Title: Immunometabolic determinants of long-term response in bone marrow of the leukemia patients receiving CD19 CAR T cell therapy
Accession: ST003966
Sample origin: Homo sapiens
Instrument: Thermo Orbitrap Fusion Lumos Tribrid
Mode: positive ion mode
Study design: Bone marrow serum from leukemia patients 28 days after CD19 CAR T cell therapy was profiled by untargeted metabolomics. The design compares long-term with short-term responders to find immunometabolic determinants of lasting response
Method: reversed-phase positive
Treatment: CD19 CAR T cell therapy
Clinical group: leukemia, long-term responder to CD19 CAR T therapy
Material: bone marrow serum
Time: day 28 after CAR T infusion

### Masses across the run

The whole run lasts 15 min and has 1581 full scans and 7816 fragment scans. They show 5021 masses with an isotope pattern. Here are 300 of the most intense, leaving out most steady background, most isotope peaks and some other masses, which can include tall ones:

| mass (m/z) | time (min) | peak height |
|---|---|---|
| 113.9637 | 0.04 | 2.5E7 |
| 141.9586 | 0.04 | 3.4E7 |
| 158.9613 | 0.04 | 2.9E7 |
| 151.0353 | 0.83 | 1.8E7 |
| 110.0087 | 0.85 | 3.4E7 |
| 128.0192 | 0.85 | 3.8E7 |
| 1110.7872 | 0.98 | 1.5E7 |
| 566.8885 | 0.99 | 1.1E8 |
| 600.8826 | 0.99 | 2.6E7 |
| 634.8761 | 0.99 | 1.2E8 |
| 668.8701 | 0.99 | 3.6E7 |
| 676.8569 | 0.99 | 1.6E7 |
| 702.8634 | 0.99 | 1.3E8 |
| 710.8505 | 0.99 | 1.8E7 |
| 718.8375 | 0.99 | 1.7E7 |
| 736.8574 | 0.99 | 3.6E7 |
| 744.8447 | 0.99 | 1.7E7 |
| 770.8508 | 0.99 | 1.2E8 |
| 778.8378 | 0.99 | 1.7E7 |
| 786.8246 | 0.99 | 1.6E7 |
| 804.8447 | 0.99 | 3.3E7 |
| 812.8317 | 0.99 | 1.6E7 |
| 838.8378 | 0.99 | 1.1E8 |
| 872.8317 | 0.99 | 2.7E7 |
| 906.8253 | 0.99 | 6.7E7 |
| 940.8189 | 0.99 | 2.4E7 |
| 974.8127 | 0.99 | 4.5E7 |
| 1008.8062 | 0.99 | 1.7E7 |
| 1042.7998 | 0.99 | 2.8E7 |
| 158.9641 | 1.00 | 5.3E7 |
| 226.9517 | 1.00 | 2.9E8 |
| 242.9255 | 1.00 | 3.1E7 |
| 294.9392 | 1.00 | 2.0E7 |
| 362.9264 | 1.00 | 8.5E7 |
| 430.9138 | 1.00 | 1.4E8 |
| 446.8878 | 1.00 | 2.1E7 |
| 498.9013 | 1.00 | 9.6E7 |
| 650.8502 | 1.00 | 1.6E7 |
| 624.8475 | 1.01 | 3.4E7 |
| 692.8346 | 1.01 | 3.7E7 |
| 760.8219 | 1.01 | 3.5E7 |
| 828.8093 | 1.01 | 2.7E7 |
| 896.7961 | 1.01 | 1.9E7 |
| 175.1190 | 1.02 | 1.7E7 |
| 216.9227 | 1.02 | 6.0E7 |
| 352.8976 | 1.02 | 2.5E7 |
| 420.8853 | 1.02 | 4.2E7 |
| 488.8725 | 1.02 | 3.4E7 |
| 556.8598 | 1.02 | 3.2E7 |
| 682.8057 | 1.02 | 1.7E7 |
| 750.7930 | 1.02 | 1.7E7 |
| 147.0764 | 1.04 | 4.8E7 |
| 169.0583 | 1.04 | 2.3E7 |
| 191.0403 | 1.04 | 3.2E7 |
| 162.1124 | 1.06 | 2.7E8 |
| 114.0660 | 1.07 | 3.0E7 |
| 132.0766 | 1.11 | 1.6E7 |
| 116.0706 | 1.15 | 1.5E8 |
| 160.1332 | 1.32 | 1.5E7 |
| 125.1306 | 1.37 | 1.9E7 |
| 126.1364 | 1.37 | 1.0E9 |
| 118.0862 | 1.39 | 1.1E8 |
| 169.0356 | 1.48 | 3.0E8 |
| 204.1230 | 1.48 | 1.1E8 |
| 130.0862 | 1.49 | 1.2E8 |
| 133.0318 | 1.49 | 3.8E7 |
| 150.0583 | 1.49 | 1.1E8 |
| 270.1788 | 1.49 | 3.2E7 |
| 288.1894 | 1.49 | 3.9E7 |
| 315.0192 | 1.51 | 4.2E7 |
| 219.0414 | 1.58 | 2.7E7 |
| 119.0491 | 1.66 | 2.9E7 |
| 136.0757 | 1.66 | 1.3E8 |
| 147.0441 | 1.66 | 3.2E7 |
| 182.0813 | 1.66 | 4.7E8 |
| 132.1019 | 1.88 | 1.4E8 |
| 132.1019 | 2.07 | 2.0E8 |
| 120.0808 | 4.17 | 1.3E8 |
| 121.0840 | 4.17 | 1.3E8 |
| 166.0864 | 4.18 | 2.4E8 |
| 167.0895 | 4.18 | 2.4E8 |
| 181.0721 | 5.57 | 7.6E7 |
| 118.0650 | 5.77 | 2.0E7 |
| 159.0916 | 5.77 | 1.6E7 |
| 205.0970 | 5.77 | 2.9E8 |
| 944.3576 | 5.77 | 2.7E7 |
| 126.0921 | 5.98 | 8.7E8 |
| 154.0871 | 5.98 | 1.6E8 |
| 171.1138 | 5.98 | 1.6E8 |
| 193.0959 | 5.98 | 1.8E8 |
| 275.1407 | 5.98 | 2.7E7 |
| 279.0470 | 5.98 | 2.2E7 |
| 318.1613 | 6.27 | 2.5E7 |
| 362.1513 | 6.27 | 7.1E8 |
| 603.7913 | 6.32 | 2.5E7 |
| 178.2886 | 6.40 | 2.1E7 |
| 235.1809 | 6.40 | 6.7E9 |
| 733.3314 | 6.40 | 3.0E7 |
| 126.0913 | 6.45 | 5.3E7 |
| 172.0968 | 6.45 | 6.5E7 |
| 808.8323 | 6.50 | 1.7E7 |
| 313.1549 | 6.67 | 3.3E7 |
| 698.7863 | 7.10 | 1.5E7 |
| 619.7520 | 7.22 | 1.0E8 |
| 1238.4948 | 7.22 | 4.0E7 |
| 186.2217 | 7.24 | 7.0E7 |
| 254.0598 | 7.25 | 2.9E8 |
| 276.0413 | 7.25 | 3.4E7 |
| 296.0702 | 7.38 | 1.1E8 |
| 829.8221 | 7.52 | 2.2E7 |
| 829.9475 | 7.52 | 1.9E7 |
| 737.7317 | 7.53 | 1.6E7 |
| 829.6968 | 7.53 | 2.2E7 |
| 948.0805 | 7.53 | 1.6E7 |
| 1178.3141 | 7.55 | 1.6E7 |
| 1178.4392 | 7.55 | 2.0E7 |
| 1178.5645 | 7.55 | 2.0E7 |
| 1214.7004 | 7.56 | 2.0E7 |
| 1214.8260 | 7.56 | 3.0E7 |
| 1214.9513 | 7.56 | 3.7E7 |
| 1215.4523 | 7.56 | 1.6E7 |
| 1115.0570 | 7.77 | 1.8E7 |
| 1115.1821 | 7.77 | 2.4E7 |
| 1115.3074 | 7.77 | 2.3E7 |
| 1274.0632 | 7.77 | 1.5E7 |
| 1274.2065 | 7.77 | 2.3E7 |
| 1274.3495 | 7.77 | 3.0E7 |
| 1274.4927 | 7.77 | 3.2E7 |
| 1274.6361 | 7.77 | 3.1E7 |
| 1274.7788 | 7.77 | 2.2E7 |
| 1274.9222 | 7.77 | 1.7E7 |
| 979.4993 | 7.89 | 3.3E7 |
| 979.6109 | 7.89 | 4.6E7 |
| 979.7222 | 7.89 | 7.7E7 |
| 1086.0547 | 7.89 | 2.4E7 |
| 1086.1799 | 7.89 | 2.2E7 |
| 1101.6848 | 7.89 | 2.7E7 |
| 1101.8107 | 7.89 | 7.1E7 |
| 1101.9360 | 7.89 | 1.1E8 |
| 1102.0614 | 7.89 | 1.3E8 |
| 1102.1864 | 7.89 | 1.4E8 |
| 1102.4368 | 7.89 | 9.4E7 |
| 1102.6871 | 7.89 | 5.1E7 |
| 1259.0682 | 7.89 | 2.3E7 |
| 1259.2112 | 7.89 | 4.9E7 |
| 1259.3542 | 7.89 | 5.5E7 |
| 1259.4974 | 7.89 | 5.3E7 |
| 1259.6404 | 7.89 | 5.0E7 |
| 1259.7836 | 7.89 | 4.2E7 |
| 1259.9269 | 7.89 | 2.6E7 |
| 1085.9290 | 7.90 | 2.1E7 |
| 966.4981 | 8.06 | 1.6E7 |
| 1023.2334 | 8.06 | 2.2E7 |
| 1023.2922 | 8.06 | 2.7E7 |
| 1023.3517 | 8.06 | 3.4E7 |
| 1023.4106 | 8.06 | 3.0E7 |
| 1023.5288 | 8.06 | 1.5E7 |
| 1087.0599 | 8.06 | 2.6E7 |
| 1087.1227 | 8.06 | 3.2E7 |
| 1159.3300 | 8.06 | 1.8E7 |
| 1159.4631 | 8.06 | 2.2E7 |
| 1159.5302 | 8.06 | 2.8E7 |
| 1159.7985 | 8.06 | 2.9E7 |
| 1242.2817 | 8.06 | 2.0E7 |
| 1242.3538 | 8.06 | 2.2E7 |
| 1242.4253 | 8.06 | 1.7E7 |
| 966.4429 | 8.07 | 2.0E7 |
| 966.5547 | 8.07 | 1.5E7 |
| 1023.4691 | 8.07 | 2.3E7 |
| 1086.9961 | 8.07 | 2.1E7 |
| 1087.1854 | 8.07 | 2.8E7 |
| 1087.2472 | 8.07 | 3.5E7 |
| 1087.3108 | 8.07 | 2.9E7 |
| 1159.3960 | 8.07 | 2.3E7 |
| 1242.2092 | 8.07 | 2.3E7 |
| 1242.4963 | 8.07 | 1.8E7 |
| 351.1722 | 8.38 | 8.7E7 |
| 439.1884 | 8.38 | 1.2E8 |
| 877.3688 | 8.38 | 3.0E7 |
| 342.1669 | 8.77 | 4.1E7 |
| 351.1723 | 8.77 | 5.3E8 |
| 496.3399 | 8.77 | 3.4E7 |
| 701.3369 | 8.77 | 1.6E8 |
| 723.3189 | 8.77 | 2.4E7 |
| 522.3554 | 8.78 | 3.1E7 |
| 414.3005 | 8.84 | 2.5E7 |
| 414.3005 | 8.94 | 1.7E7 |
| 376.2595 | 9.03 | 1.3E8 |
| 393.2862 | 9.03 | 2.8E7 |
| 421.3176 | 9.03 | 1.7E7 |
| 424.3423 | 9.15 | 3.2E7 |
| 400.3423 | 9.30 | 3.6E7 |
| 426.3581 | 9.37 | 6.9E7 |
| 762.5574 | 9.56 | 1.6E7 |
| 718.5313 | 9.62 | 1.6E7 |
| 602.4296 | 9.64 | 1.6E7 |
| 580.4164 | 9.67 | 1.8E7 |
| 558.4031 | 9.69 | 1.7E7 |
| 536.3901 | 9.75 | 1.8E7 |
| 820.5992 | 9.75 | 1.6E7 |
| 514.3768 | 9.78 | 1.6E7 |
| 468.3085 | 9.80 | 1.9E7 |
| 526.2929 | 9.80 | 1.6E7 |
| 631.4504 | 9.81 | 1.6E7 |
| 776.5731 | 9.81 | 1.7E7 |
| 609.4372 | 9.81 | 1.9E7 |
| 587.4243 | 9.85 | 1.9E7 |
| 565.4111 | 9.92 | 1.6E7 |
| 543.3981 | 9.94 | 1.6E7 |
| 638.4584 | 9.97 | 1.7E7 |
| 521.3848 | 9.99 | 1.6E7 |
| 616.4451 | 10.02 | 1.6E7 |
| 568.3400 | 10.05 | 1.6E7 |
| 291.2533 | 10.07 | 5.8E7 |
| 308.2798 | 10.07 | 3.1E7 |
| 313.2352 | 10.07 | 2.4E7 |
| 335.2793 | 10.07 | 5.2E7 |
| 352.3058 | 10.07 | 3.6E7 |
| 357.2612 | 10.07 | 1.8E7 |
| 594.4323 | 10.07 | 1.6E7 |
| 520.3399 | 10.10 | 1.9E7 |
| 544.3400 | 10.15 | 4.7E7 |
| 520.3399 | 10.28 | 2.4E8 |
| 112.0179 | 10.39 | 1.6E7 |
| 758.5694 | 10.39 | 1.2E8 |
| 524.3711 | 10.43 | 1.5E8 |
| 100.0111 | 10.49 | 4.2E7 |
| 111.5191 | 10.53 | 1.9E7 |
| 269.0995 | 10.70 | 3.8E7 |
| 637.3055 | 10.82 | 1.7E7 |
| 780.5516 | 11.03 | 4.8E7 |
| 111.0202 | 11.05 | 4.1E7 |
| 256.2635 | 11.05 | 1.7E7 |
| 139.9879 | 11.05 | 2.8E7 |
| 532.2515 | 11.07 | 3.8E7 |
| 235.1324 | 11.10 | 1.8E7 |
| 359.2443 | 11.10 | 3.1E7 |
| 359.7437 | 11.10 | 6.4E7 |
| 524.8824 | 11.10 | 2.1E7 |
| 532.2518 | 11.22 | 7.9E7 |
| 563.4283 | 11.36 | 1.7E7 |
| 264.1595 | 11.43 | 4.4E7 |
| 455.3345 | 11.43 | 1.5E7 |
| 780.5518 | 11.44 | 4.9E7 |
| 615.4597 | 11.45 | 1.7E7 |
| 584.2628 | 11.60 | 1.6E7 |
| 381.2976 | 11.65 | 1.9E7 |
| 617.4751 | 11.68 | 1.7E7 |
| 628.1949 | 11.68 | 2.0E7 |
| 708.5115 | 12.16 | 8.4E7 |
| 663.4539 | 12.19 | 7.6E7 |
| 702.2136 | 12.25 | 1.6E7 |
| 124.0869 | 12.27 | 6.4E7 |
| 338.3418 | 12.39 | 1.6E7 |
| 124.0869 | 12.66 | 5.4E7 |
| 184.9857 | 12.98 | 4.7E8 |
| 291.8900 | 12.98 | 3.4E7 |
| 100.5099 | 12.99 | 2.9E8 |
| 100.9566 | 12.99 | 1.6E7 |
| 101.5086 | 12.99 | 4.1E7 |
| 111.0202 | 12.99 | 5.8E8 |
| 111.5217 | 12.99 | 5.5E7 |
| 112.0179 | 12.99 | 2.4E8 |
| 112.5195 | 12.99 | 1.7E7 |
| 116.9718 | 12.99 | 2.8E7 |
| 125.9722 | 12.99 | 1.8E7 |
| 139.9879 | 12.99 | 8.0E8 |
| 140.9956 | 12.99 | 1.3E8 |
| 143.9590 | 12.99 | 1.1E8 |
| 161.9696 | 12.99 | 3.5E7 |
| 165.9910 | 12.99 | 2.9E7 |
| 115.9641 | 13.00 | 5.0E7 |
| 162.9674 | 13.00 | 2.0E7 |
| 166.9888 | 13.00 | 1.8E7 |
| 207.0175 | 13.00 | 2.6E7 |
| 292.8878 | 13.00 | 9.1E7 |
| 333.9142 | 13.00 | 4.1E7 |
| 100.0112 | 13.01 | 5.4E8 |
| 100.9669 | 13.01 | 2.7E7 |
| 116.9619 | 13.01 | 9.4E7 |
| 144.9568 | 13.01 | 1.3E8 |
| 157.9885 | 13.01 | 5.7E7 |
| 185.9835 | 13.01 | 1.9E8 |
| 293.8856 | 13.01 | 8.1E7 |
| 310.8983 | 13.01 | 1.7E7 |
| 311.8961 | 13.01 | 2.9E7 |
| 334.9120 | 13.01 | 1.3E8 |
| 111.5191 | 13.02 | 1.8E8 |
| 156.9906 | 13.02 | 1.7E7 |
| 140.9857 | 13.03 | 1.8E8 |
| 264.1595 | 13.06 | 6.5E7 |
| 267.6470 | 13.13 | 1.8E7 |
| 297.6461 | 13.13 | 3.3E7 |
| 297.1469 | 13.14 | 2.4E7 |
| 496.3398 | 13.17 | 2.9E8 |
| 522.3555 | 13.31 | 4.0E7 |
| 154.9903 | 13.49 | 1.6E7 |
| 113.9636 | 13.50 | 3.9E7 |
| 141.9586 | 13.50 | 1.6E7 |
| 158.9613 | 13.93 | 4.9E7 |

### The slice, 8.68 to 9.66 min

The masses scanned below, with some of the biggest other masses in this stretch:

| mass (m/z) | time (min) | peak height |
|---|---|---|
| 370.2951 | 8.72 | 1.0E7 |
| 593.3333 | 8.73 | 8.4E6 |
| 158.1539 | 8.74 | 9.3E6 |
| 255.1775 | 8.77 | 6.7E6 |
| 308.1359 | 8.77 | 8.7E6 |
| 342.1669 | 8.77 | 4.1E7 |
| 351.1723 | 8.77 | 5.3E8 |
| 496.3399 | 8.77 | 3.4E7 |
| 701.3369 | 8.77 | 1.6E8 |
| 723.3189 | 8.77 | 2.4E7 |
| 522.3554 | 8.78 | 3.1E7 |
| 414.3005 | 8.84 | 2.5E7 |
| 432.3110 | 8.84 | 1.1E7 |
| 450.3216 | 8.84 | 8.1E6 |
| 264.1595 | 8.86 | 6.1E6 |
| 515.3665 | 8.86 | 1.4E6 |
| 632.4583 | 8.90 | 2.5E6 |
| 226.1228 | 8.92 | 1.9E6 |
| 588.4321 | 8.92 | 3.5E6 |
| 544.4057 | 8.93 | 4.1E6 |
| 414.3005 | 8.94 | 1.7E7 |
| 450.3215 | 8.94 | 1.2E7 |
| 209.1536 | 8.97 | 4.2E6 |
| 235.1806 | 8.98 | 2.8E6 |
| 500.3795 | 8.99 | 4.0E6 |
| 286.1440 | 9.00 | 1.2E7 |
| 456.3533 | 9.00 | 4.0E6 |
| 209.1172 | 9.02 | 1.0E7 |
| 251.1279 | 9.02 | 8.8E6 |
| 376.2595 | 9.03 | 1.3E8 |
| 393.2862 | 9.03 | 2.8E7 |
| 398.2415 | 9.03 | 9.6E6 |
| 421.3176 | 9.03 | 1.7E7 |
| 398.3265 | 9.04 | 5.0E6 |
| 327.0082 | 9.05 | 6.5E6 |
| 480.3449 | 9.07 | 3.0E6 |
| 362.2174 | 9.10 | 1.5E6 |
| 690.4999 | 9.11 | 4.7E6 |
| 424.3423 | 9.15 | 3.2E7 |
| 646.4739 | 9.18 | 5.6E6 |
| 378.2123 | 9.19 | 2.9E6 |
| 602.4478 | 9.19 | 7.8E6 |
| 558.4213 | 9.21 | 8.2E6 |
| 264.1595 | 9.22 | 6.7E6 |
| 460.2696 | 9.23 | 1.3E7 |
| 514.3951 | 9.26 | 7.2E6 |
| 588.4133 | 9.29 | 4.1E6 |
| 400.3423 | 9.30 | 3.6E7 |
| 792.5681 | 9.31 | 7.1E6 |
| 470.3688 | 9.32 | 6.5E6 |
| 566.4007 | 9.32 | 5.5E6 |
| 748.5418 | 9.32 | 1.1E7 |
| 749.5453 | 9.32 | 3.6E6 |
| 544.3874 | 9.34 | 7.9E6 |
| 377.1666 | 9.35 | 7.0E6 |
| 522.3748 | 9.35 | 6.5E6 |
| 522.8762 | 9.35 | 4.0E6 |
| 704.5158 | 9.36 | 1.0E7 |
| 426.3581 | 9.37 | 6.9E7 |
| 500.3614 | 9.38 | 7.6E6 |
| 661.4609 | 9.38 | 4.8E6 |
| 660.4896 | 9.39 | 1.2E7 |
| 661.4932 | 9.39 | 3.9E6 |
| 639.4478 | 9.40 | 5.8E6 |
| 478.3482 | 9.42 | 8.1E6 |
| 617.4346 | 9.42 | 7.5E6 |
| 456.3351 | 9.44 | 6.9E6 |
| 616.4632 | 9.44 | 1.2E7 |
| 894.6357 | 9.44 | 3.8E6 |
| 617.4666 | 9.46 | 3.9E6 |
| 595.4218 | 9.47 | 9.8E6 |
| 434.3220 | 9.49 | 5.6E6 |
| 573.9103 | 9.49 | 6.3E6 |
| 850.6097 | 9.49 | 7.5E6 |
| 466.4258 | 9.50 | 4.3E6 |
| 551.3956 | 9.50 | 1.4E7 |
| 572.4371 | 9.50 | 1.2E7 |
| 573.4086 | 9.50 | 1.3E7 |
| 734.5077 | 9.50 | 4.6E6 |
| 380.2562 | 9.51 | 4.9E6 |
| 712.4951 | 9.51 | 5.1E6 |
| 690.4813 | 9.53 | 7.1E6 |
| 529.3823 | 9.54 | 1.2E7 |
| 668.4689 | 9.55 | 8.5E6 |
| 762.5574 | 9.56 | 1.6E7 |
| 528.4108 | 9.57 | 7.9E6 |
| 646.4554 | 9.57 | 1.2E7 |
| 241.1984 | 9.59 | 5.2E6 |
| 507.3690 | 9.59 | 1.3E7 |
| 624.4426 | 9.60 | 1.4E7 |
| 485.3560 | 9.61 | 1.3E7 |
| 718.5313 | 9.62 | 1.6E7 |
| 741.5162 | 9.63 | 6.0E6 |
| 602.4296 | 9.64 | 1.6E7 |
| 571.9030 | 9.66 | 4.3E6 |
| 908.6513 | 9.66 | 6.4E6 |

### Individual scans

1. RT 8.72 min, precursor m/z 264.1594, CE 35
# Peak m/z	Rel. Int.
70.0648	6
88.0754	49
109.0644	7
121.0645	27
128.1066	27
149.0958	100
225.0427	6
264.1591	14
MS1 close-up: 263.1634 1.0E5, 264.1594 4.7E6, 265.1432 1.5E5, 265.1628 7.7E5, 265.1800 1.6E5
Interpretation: Ion formula C15H22NO3+; adduct and structure open. Confidence 1.00.
Peak assignments: 70.0648 C4H8N+; 88.0754 C4H10NO+; 109.0644 C7H9O+; 121.0645 C8H9O+; 128.1066 C7H14NO+; 149.0958 C10H13O+; 264.1591 precursor

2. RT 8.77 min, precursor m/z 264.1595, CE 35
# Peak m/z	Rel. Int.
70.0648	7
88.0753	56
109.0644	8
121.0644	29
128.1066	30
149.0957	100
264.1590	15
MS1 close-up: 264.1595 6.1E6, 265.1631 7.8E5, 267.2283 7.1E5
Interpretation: Ion C15H22NO3+, likely [M+H]+ of C15H21NO3; structure open. Confidence 0.99.
Peak assignments: 70.0648 C4H8N+; 88.0753 C4H10NO+; 109.0644 C7H9O+; 121.0644 C8H9O+; 128.1066 C7H14NO+; 149.0957 C10H13O+; 264.1590 precursor
Candidates for C15H21NO3 [M+H]+, with the chance of each: 1-(4-methoxyphenyl)-2-methyl-2-morpholin-4-ylpropan-1-one, COc1ccc(C(=O)C(C)(C)N2CCOCC2)cc1: 0.49; 1-(3-methoxyphenyl)-2-methyl-2-morpholin-4-ylpropan-1-one, COc1cccc(C(=O)C(C)(C)N2CCOCC2)c1: 0.26; other: 0.25

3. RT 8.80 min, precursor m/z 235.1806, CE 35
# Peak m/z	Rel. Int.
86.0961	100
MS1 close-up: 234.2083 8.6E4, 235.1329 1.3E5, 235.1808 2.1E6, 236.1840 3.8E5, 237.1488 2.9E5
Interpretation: Ion C14H23N2O+, likely [M+H]+ of C14H22N2O; structure open. Confidence 0.99.
Peak assignments: 86.0961 C5H12N+

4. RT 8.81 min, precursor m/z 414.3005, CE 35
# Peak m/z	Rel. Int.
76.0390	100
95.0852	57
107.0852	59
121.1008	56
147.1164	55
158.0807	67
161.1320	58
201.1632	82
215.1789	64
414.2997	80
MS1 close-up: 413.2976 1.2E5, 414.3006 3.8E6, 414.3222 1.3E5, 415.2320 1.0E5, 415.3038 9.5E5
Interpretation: Ion formula C26H40NO3+; adduct and structure open. Confidence 1.00. Likely class: Steroids and steroid derivatives. Possibly formed in the source.
Peak assignments: 76.0390 C2H6NO2+; 95.0852 C7H11+; 107.0852 C8H11+; 121.1008 C9H13+; 147.1164 C11H15+; 158.0807 C7H12NO3+; 161.1320 C12H17+; 201.1632 C15H21+; 215.1789 C16H23+; 414.2997 precursor

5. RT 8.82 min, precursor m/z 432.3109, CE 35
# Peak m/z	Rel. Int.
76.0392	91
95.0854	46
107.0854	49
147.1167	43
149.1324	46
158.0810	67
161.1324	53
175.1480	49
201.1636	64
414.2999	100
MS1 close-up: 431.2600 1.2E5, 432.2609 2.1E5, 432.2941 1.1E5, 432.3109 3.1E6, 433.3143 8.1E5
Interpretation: Putatively Glycoursodeoxycholic acid (C26H43NO5, [M+H-H2O]+): C1(C(C)CCC(=O)NCC(=O)O)CCC2C3C(O)CC4CC(O)CCC4(C)C3CCC12C. Belongs to Lipids and lipid-like molecules > Steroids and steroid derivatives.
Peak assignments: 76.0392 C2H6NO2+; 95.0854 C7H11+; 107.0854 C8H11+; 147.1167 C11H15+; 149.1324 C11H17+; 158.0810 C7H12NO3+ (*C(C)CCC(=O)NCC(=O)O); 161.1324 C12H17+; 175.1480 C13H19+; 201.1636 C15H21+; 414.2999 C26H40NO3+ (H2O lost)

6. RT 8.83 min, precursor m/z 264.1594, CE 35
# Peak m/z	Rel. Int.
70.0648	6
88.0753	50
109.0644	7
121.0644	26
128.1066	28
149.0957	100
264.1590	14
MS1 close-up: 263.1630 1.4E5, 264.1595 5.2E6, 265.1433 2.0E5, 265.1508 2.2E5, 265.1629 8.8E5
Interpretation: Ion formula C15H22NO3+; adduct and structure open. Confidence 1.00. Likely class: Organooxygen compounds.
Peak assignments: 70.0648 C4H8N+; 88.0753 C4H10NO+; 109.0644 C7H9O+; 121.0644 C8H9O+; 128.1066 C7H14NO+; 149.0957 C10H13O+; 264.1590 precursor

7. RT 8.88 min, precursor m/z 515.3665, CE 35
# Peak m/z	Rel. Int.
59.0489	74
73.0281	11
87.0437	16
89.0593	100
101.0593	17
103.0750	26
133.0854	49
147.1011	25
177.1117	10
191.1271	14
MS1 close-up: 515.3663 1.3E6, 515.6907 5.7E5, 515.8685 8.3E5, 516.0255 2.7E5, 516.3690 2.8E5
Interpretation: No confident match or formula. The spectrum may be mixed.

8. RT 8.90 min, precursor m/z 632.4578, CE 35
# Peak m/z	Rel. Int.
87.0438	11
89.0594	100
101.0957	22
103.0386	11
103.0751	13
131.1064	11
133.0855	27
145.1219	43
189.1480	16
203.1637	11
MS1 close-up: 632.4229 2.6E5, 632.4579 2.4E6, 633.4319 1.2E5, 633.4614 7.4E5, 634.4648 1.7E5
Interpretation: Ion C30H66NO12+, likely [M+NH4]+ of C30H62O12; structure open. Confidence 0.95. Likely class: Organooxygen compounds.
Peak assignments: 87.0438 C4H7O2+; 89.0594 C4H9O2+; 101.0957 C6H13O+; 103.0386 C4H7O3+; 103.0751 C5H11O2+; 131.1064 C7H15O2+; 133.0855 C6H13O3+; 145.1219 C8H17O2+; 189.1480 C10H21O3+; 203.1637 C11H23O3+

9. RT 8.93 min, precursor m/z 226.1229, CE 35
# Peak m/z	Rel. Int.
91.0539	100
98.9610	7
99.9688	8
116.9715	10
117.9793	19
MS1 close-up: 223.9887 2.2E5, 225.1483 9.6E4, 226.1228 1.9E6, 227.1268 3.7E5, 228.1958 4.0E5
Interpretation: Ion formula C15H16NO+; adduct and structure open. Confidence 0.93.
Peak assignments: 91.0539 C7H7+

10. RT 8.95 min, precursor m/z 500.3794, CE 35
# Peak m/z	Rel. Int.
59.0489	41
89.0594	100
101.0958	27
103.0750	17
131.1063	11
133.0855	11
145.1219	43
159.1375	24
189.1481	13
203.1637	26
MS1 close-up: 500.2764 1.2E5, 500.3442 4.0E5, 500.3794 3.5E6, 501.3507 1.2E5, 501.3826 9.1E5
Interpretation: Ion C24H54NO9+, likely [M+NH4]+ of C24H50O9; structure open. Confidence 0.92. Likely class: Organooxygen compounds.
Peak assignments: 59.0489 C3H7O+; 89.0594 C4H9O2+; 101.0958 C6H13O+; 103.0750 C5H11O2+; 131.1063 C7H15O2+; 133.0855 C6H13O3+; 145.1219 C8H17O2+; 159.1375 C9H19O2+; 189.1481 C10H21O3+; 203.1637 C11H23O3+

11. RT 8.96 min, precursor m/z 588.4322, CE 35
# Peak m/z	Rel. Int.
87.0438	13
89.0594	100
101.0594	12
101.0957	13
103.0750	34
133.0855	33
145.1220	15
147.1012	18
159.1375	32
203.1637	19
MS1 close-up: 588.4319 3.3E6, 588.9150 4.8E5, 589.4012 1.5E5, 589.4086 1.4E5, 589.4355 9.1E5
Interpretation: Ion C28H62NO11+, likely [M+NH4]+ of C28H58O11; structure open. Confidence 0.94. Likely class: Organooxygen compounds.
Peak assignments: 87.0438 C4H7O2+; 89.0594 C4H9O2+; 101.0594 C5H9O2+; 101.0957 C6H13O+; 103.0750 C5H11O2+; 133.0855 C6H13O3+; 145.1220 C8H17O2+; 147.1012 C7H15O3+; 159.1375 C9H19O2+; 203.1637 C11H23O3+
Candidates for C28H58O11 [M+NH4]+, with the chance of each: CCC(C)COCCOCCOCCOCCOCCOCCOCCOCCOCCOCCOC(C)C: 0.10; CCCCOCCOCCOCCOCCOCCOCCOCCOCCOCCOCCOCCCC: 0.05; other: 0.85

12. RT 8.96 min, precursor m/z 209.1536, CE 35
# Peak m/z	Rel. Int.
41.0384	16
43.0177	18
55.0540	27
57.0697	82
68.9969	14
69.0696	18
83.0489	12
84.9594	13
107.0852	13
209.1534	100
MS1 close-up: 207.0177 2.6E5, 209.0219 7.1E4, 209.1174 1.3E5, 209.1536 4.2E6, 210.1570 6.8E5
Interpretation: Ion formula C13H21O2+; adduct and structure open. Confidence 0.99.
Peak assignments: 41.0384 C3H5+; 43.0177 C2H3O+; 55.0540 C4H7+; 57.0697 C4H9+; 68.9969 C3HO2+; 69.0696 C5H9+; 83.0489 C5H7O+; 107.0852 C8H11+; 209.1534 precursor

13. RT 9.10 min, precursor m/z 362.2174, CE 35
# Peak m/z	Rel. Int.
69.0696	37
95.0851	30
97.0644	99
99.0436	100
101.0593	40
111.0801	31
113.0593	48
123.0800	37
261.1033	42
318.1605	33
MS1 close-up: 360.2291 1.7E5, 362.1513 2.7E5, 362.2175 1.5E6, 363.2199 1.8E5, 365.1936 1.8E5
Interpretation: Ion formula probably C17H32NO7+. Confidence 0.85.
Peak assignments: 69.0696 C5H9+; 95.0851 C7H11+; 97.0644 C6H9O+; 99.0436 C5H7O2+; 101.0593 C5H9O2+; 111.0801 C7H11O+; 113.0593 C6H9O2+; 123.0800 C8H11O+
Candidates for C17H28O7 [M+NH4]+, with the chance of each: Monic acid A, CC(=CC(=O)O)CC1OCC(CC2OC2C(C)C(C)O)C(O)C1O: 0.15; other: 0.85

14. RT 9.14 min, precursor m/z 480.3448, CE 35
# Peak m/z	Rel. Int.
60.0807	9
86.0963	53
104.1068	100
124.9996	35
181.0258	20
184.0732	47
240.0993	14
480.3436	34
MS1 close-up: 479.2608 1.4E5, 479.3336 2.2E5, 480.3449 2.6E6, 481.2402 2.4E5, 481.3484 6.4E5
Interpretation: Ion formula C24H51NO6P+; adduct and structure open. Confidence 1.00. Likely class: Glycerophospholipids.
Peak assignments: 60.0807 C3H10N+; 86.0963 C5H12N+; 104.1068 C5H14NO+; 124.9996 C2H6O4P+; 181.0258 C5H10O5P+; 184.0732 C5H15NO4P+; 240.0993 C8H19NO5P+; 480.3436 precursor

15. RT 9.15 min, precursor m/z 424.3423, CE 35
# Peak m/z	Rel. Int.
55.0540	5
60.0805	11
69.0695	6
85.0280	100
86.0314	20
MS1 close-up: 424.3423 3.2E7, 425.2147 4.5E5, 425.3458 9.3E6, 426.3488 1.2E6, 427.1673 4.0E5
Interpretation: Ion formula C25H46NO4+; adduct and structure open. Confidence 1.00.
Peak assignments: 55.0540 C4H7+; 60.0805 C3H10N+; 69.0695 C5H9+; 85.0280 C4H5O2+

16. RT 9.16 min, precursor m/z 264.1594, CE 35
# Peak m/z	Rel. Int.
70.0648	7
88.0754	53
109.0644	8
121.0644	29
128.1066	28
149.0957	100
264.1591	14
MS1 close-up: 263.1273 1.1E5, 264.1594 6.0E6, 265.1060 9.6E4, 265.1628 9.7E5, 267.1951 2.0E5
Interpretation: Ion formula C15H22NO3+; adduct and structure open. Confidence 1.00. Likely class: Organooxygen compounds.
Peak assignments: 70.0648 C4H8N+; 88.0754 C4H10NO+; 109.0644 C7H9O+; 121.0644 C8H9O+; 128.1066 C7H14NO+; 149.0957 C10H13O+; 264.1591 precursor

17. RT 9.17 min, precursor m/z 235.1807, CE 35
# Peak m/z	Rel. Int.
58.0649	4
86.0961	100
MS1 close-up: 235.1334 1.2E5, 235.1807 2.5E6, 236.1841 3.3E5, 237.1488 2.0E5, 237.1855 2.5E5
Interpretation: Ion C14H23N2O+, likely [M+H]+ of C14H22N2O; structure open. Confidence 0.99.
Peak assignments: 58.0649 C3H8N+; 86.0961 C5H12N+

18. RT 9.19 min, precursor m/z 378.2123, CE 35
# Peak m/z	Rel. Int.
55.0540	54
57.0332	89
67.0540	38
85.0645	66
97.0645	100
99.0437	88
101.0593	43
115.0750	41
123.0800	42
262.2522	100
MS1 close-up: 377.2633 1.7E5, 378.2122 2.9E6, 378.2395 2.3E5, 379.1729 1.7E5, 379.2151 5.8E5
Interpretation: Ion formula C17H32NO8+; adduct and structure open. Confidence 0.91.
Peak assignments: 55.0540 C4H7+; 57.0332 C3H5O+; 67.0540 C5H7+; 85.0645 C5H9O+; 97.0645 C6H9O+; 99.0437 C5H7O2+; 101.0593 C5H9O2+; 115.0750 C6H11O2+; 123.0800 C8H11O+

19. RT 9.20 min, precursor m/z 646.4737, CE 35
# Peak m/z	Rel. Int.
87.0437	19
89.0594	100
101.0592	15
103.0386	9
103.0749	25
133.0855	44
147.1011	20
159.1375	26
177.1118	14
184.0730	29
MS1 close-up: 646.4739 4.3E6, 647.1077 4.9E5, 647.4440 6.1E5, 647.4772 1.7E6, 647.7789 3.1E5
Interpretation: Ion C31H68NO12+, likely [M+NH4]+ of C31H64O12; structure open. Confidence 0.94.
Peak assignments: 87.0437 C4H7O2+; 89.0594 C4H9O2+; 101.0592 C5H9O2+; 103.0386 C4H7O3+; 103.0749 C5H11O2+; 133.0855 C6H13O3+; 147.1011 C7H15O3+; 159.1375 C9H19O2+; 177.1118 C8H17O4+
Candidates for C31H64O12 [M+NH4]+, with the chance of each: CCCCCOCCOCCOCCOCCOCCOCCOCCOCCOCCOCCOCCOCCCC: 0.21; CCCCOCCOCCOCCOCCOCCOCCOCCOCCOCCOCCOCCOCC(C)CC: 0.03; other: 0.76

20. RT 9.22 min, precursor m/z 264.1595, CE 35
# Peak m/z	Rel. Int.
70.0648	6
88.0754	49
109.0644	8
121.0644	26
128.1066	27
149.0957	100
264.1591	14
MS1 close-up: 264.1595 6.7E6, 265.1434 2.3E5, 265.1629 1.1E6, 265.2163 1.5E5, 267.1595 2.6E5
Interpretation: Ion formula C15H22NO3+; adduct and structure open. Confidence 1.00.
Peak assignments: 70.0648 C4H8N+; 88.0754 C4H10NO+; 109.0644 C7H9O+; 121.0644 C8H9O+; 128.1066 C7H14NO+; 149.0957 C10H13O+; 264.1591 precursor

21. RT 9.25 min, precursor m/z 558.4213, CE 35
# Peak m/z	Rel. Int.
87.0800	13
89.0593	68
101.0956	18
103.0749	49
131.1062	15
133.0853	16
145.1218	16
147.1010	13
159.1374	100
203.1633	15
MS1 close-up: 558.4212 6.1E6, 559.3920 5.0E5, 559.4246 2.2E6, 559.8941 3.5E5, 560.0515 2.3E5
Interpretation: Ion C27H60NO10+, likely [M+NH4]+ of C27H56O10; structure open. Confidence 0.92. Likely class: Organooxygen compounds.
Peak assignments: 87.0800 C5H11O+; 89.0593 C4H9O2+; 101.0956 C6H13O+; 103.0749 C5H11O2+; 131.1062 C7H15O2+; 133.0853 C6H13O3+; 145.1218 C8H17O2+; 147.1010 C7H15O3+; 159.1374 C9H19O2+; 203.1633 C11H23O3+
Candidates for C27H56O10 [M+NH4]+, with the chance of each: CCCCCOCCOCCOCCOCCOCCOCCOCCOCCOCCOCCCC: 0.11; other: 0.89

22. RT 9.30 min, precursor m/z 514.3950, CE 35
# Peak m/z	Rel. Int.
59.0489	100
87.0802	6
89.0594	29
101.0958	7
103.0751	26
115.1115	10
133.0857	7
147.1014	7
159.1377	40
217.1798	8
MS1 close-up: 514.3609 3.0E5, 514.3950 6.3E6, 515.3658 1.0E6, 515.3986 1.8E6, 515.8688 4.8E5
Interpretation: Ion formula probably C25H56NO9+. Confidence 0.58.
Peak assignments: 59.0489 C3H7O+; 87.0802 C5H11O+; 89.0594 C4H9O2+; 101.0958 C6H13O+; 103.0751 C5H11O2+; 115.1115 C7H15O+; 133.0857 C6H13O3+; 147.1014 C7H15O3+; 159.1377 C9H19O2+; 217.1798 C12H25O3+

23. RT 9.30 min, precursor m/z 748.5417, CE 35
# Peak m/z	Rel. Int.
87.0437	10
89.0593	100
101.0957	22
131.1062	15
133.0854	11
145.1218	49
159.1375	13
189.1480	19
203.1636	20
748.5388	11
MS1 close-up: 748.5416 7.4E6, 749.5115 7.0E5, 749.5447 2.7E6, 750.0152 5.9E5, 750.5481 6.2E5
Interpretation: Ion C36H78NO14+, likely [M+NH4]+ of C36H74O14; structure open. Confidence 0.81.
Peak assignments: 87.0437 C4H7O2+; 89.0593 C4H9O2+; 101.0957 C6H13O+; 131.1062 C7H15O2+; 133.0854 C6H13O3+; 145.1218 C8H17O2+; 159.1375 C9H19O2+; 189.1480 C10H21O3+; 203.1636 C11H23O3+; 748.5388 precursor

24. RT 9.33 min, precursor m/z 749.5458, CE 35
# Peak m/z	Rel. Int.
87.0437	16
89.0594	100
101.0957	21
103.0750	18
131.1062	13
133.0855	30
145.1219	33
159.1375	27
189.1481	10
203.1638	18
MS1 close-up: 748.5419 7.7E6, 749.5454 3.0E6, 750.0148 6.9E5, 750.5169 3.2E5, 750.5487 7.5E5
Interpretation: Ion C36H78NO14+, likely [M+NH4]+ of C36H74O14; structure open. What was isolated is the M+1 isotope of that ion. Confidence 0.76.

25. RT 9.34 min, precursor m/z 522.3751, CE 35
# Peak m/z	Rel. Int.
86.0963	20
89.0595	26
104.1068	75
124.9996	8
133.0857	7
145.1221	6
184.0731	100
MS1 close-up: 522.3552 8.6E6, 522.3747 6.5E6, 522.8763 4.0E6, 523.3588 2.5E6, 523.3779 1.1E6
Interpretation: Reads as multiply charged ion. This ion alone may not settle the call. Confidence 0.90. The spectrum may be mixed.

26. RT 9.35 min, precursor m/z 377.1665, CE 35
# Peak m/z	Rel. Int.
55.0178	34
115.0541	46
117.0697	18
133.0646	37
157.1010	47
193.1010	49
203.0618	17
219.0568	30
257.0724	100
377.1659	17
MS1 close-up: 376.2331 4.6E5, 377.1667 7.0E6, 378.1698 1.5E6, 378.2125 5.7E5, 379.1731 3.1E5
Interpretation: Ion formula probably C24H26O2P+.

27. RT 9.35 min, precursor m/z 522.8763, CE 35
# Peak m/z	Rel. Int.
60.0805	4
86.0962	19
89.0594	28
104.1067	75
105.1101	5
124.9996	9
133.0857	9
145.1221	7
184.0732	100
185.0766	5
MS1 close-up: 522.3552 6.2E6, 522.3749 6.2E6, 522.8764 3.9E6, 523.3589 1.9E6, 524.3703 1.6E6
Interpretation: No confident match or formula. The spectrum may be mixed.

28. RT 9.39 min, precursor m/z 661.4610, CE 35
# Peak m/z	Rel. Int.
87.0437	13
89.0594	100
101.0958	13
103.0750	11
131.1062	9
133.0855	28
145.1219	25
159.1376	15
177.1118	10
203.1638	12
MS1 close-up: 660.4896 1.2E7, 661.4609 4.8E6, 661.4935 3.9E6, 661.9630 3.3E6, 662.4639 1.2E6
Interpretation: Unknown. The spectrum may be mixed.

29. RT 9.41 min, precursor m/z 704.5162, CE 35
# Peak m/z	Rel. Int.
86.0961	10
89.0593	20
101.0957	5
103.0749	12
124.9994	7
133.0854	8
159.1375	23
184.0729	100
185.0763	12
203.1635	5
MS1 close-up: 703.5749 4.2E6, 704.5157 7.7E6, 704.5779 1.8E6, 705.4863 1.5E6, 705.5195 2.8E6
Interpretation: Not annotated.

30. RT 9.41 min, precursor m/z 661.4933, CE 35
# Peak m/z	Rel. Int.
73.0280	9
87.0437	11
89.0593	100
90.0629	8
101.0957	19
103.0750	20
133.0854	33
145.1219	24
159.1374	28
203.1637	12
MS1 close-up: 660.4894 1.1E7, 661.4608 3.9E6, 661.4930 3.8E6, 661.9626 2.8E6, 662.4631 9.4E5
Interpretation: Ion C32H70NO12+, likely [M+NH4]+ of C32H66O12; structure open. Confidence 0.85. Likely class: Organooxygen compounds. What was isolated is the M+1 isotope of that ion. The spectrum may be mixed.

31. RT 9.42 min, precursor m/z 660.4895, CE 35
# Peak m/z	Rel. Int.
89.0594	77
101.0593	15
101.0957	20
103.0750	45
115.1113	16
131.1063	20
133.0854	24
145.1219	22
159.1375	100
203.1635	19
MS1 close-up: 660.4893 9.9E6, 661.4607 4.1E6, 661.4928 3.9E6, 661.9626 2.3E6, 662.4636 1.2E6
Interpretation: [M+NH4]+ of C32H66O12; a weak lead is CCCCCCCCOCCCCOCCOCCOCCOCCOCCOCCOCCOCCOCCOCCO or something close to it. Confidence 0.51. Likely class: Organooxygen compounds.
Peak assignments: 89.0594 C4H9O2+; 101.0593 C5H9O2+; 101.0957 C6H13O+; 103.0750 C5H11O2+; 115.1113 C7H15O+; 131.1063 C7H15O2+; 133.0854 C6H13O3+; 145.1219 C8H17O2+; 159.1375 C9H19O2+; 203.1635 C11H23O3+

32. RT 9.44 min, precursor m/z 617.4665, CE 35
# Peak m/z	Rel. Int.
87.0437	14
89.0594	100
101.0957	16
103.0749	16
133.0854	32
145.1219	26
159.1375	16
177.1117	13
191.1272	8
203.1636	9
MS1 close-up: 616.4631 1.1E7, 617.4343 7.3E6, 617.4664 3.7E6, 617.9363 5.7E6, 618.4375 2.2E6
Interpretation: Ion C30H66NO11+, likely [M+NH4]+ of C30H62O11; structure open. Confidence 0.90. Likely class: Organooxygen compounds. What was isolated is the M+1 isotope of that ion. The spectrum may be mixed.

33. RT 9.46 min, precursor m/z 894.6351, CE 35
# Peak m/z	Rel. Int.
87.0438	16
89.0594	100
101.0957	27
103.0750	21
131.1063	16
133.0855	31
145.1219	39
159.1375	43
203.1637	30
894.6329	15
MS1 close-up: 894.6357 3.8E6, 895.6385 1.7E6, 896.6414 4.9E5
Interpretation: Ion formula probably C43H92NO17+. Confidence 0.57.
Peak assignments: 87.0438 C4H7O2+; 89.0594 C4H9O2+; 101.0957 C6H13O+; 103.0750 C5H11O2+; 131.1063 C7H15O2+; 133.0855 C6H13O3+; 145.1219 C8H17O2+; 159.1375 C9H19O2+; 203.1637 C11H23O3+; 894.6329 precursor

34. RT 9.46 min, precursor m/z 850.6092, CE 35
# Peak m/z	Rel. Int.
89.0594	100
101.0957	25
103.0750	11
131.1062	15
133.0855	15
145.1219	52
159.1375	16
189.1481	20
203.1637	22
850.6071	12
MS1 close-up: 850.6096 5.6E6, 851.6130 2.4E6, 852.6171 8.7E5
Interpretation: Ion formula probably C41H88NO16+. Confidence 0.55.
Peak assignments: 89.0594 C4H9O2+; 101.0957 C6H13O+; 103.0750 C5H11O2+; 131.1062 C7H15O2+; 133.0855 C6H13O3+; 145.1219 C8H17O2+; 159.1375 C9H19O2+; 189.1481 C10H21O3+; 203.1637 C11H23O3+; 850.6071 precursor
Candidates for C41H84O16 [M+NH4]+, with the chance of each: CCCCOCCOCCOCCOCC(C)OCC(C)OCC(C)OCC(C)OCC(C)OCC(C)OCC(C)OCCOCCOCCOCCOCCO: 0.19; other: 0.81

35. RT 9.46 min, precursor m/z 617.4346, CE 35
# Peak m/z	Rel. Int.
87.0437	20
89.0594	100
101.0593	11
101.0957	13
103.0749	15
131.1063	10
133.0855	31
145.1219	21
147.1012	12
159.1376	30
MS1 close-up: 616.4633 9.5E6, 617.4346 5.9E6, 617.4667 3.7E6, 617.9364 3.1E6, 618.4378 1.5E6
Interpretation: Reads as multiply charged ion. This ion alone may not settle the call. Confidence 0.90. The spectrum may be mixed.

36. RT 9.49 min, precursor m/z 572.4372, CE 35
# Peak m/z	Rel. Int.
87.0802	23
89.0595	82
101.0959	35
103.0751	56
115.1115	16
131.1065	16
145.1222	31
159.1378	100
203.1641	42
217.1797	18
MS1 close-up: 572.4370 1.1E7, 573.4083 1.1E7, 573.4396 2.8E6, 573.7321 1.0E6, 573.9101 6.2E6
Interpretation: Ion C28H62NO10+, likely [M+NH4]+ of C28H58O10; structure open. Confidence 0.81. Likely class: Organooxygen compounds.
Peak assignments: 87.0802 C5H11O+; 89.0595 C4H9O2+; 101.0959 C6H13O+; 103.0751 C5H11O2+; 115.1115 C7H15O+; 131.1065 C7H15O2+; 145.1222 C8H17O2+; 159.1378 C9H19O2+; 203.1641 C11H23O3+; 217.1797 C12H25O3+

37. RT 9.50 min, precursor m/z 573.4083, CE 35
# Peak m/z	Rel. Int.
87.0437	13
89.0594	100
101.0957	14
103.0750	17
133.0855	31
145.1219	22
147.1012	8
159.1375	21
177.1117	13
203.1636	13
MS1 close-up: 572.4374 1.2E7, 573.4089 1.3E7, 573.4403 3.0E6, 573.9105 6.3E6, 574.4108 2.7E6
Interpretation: Reads as multiply charged ion. This ion alone may not settle the call. Confidence 0.90.

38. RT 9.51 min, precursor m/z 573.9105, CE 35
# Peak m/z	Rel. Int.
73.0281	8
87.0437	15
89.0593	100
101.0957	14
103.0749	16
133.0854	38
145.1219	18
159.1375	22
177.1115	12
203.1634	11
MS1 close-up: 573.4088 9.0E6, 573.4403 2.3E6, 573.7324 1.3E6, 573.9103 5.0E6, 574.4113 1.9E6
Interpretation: Unassigned. The spectrum may be mixed.

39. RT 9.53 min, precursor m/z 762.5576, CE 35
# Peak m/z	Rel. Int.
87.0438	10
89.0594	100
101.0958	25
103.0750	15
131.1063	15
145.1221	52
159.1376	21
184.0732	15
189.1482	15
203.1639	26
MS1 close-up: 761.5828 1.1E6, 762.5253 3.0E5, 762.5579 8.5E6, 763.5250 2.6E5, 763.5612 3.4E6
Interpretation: Ion formula probably C37H80NO14+. Confidence 0.78.
Peak assignments: 87.0438 C4H7O2+; 89.0594 C4H9O2+; 101.0958 C6H13O+; 103.0750 C5H11O2+; 131.1063 C7H15O2+; 145.1221 C8H17O2+; 159.1376 C9H19O2+; 189.1482 C10H21O3+; 203.1639 C11H23O3+

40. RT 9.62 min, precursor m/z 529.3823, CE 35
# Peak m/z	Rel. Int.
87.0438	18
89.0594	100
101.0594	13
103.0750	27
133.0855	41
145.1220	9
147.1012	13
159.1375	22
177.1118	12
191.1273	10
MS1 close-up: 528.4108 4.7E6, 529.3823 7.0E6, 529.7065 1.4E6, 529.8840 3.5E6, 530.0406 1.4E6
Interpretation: Reads as multiply charged ion. This ion alone may not settle the call. Confidence 0.90. The spectrum may be mixed.

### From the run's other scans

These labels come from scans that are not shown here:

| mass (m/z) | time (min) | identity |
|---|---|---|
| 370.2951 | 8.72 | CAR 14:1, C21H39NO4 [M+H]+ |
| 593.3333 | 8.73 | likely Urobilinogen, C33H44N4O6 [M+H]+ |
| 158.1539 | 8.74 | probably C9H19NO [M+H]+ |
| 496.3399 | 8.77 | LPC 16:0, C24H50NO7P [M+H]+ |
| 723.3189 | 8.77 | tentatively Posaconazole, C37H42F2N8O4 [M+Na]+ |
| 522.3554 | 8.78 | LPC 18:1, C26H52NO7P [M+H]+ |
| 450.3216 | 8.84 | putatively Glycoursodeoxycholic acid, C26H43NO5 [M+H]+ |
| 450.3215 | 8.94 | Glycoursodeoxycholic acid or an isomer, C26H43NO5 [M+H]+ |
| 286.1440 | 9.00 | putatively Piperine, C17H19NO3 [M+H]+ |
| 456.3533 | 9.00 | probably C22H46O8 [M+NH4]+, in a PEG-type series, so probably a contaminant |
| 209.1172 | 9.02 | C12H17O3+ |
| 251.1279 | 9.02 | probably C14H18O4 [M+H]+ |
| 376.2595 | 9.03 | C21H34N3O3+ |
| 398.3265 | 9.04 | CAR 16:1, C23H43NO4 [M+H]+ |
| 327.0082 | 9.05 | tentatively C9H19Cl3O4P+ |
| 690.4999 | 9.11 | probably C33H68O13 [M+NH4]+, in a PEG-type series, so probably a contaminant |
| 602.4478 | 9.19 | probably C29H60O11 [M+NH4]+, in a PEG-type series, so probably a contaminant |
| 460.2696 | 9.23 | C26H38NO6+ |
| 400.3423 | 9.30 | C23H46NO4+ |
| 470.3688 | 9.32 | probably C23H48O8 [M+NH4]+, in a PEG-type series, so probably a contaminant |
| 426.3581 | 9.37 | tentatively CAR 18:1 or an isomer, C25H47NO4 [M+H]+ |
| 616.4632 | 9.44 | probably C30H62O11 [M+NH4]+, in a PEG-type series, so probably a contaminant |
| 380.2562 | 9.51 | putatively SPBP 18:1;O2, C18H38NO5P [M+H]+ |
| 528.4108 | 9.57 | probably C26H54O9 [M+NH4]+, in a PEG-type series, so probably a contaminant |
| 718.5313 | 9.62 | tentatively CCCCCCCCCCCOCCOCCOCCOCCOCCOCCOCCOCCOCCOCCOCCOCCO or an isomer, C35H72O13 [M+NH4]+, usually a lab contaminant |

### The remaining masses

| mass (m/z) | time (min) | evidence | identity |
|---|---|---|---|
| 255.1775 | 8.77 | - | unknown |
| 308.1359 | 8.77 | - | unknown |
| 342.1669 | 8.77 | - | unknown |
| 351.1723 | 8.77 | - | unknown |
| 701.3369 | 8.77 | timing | probably [M+H]+ of the molecule that gives 723.3189 (tentatively Posaconazole) |
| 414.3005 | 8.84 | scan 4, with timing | probably [M+H-2H2O]+ of the molecule that gives 450.3216 (putatively Glycoursodeoxycholic acid) |
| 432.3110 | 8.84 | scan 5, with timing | probably [M+H-H2O]+ of the molecule that gives 450.3216 (putatively Glycoursodeoxycholic acid) |
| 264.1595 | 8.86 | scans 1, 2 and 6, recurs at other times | probably C15H21NO3 [M+H]+ (perhaps background, or a peak's tail) |
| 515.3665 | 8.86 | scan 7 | unknown |
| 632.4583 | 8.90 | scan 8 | probably C30H62O12 [M+NH4]+ |
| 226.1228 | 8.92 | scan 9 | C15H16NO+ |
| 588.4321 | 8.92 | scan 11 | probably C28H58O11 [M+NH4]+, in a PEG-type series, so probably a contaminant |
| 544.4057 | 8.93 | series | probably a PEG-type polymer or detergent, in a series with steps of C2H4O |
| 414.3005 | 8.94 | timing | probably [M+H-2H2O]+ of the molecule that gives 450.3215 (Glycoursodeoxycholic acid or an isomer) |
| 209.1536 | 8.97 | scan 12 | C13H21O2+ |
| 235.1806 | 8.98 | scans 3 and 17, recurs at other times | probably C14H22N2O [M+H]+ (perhaps background, or a peak's tail) |
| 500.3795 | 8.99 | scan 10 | probably C24H50O9 [M+NH4]+, in a PEG-type series, so probably a contaminant |
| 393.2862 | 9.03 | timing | probably [M+NH4]+ of the molecule that gives 376.2595 (C21H33N3O3) |
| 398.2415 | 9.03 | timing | probably [M+Na]+ of the molecule that gives 376.2595 (C21H33N3O3) |
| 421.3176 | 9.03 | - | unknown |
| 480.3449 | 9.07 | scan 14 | C24H51NO6P+ |
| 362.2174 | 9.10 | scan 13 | tentatively C17H32NO7+ |
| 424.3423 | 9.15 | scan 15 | C25H46NO4+ |
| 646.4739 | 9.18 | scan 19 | probably C31H64O12 [M+NH4]+, in a PEG-type series, so probably a contaminant |
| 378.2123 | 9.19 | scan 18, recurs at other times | C17H32NO8+ (perhaps background, or a peak's tail) |
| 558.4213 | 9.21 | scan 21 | probably C27H56O10 [M+NH4]+, in a PEG-type series, so probably a contaminant |
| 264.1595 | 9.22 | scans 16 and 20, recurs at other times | C15H22NO3+ (perhaps background, or a peak's tail) |
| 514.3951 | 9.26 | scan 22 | tentatively C25H56NO9+, in a PEG-type series, so probably a contaminant |
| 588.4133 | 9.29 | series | probably a PEG-type polymer or detergent, in a series with steps of C2H4O |
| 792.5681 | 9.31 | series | probably a PEG-type polymer or detergent, in a series with steps of C2H4O |
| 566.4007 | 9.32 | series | probably a PEG-type polymer or detergent, in a series with steps of C2H4O |
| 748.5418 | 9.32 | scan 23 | probably C36H74O14 [M+NH4]+, in a PEG-type series, so probably a contaminant |
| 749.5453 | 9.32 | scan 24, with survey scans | probably an isotope peak of 748.5418 |
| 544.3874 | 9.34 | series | probably a PEG-type polymer or detergent, in a series with steps of C2H4O |
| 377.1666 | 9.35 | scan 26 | tentatively C24H26O2P+ |
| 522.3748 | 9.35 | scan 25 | probably a multiply charged ion, in a PEG-type series, so probably a contaminant |
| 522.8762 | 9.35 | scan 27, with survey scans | probably an isotope peak of 522.3748 |
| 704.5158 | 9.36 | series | probably a PEG-type polymer or detergent, in a series with steps of C2H4O |
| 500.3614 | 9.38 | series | probably a PEG-type polymer or detergent, in a series with steps of C2H4O |
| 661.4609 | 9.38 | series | probably a PEG-type polymer or detergent, in a series with steps of C2H4O |
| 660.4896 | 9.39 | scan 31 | tentatively CCCCCCCCOCCCCOCCOCCOCCOCCOCCOCCOCCOCCOCCOCCO or an isomer, C32H66O12 [M+NH4]+, usually a lab contaminant |
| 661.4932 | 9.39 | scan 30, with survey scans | probably an isotope peak of 660.4896 |
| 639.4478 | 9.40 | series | probably a PEG-type polymer or detergent, in a series with steps of C2H4O |
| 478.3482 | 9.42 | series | probably a PEG-type polymer or detergent, in a series with steps of C2H4O |
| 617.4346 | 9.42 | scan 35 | probably a multiply charged ion, in a PEG-type series, so probably a contaminant |
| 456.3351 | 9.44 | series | probably a PEG-type polymer or detergent, in a series with steps of C2H4O |
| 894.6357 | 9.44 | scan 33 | tentatively C43H92NO17+ |
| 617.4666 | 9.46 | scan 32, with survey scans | probably an isotope peak of 616.4632 |
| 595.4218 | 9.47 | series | probably a PEG-type polymer or detergent, in a series with steps of C2H4O |
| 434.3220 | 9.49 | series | probably a PEG-type polymer or detergent, in a series with steps of C2H4O |
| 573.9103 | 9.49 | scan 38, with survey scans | probably an isotope peak of 573.4086 |
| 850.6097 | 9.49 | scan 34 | tentatively C41H88NO16+ |
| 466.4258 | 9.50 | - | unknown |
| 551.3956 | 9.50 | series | probably a PEG-type polymer or detergent, in a series with steps of C2H4O |
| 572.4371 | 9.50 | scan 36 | probably C28H58O10 [M+NH4]+, in a PEG-type series, so probably a contaminant |
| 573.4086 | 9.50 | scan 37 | probably a multiply charged ion, in a PEG-type series, so probably a contaminant |
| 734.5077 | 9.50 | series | probably a PEG-type polymer or detergent, in a series with steps of C2H4O |
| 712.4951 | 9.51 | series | probably a PEG-type polymer or detergent, in a series with steps of C2H4O |
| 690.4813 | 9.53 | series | probably a PEG-type polymer or detergent, in a series with steps of C2H4O |
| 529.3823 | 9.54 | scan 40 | probably a multiply charged ion, in a PEG-type series, so probably a contaminant |
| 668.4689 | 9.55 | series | probably a PEG-type polymer or detergent, in a series with steps of C2H4O |
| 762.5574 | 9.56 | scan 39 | tentatively C37H80NO14+, in a PEG-type series, so probably a contaminant |
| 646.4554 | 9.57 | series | probably a PEG-type polymer or detergent, in a series with steps of C2H4O |
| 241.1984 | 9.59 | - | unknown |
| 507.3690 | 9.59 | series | probably a PEG-type polymer or detergent, in a series with steps of C2H4O |
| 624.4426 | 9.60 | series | probably a PEG-type polymer or detergent, in a series with steps of C2H4O |
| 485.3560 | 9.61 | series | probably a PEG-type polymer or detergent, in a series with steps of C2H4O |
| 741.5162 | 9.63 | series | probably a PEG-type polymer or detergent, in a series with steps of C2H4O |
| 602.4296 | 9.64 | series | probably a PEG-type polymer or detergent, in a series with steps of C2H4O |
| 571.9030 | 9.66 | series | probably a PEG-type polymer or detergent, in a series with steps of C2H4O |
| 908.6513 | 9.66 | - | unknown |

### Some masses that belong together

- At 8.77 min, 2 masses probably come from one molecule, tentatively Posaconazole (C37H42F2N8O4): 723.3189 [M+Na]+ and 701.3369 [M+H]+.
- At 8.84 min, 3 masses probably come from one molecule, putatively Glycoursodeoxycholic acid (C26H43NO5): 450.3216 [M+H]+, 432.3110 [M+H-H2O]+ and 414.3005 [M+H-2H2O]+.
- At 8.94 min, 2 masses probably come from one molecule, Glycoursodeoxycholic acid or an isomer (C26H43NO5): 450.3215 [M+H]+ and 414.3005 [M+H-2H2O]+.
- At 9.03 min, 3 masses probably come from one molecule, C21H33N3O3: 376.2595 [M+H]+, 398.2415 [M+Na]+ and 393.2862 [M+NH4]+.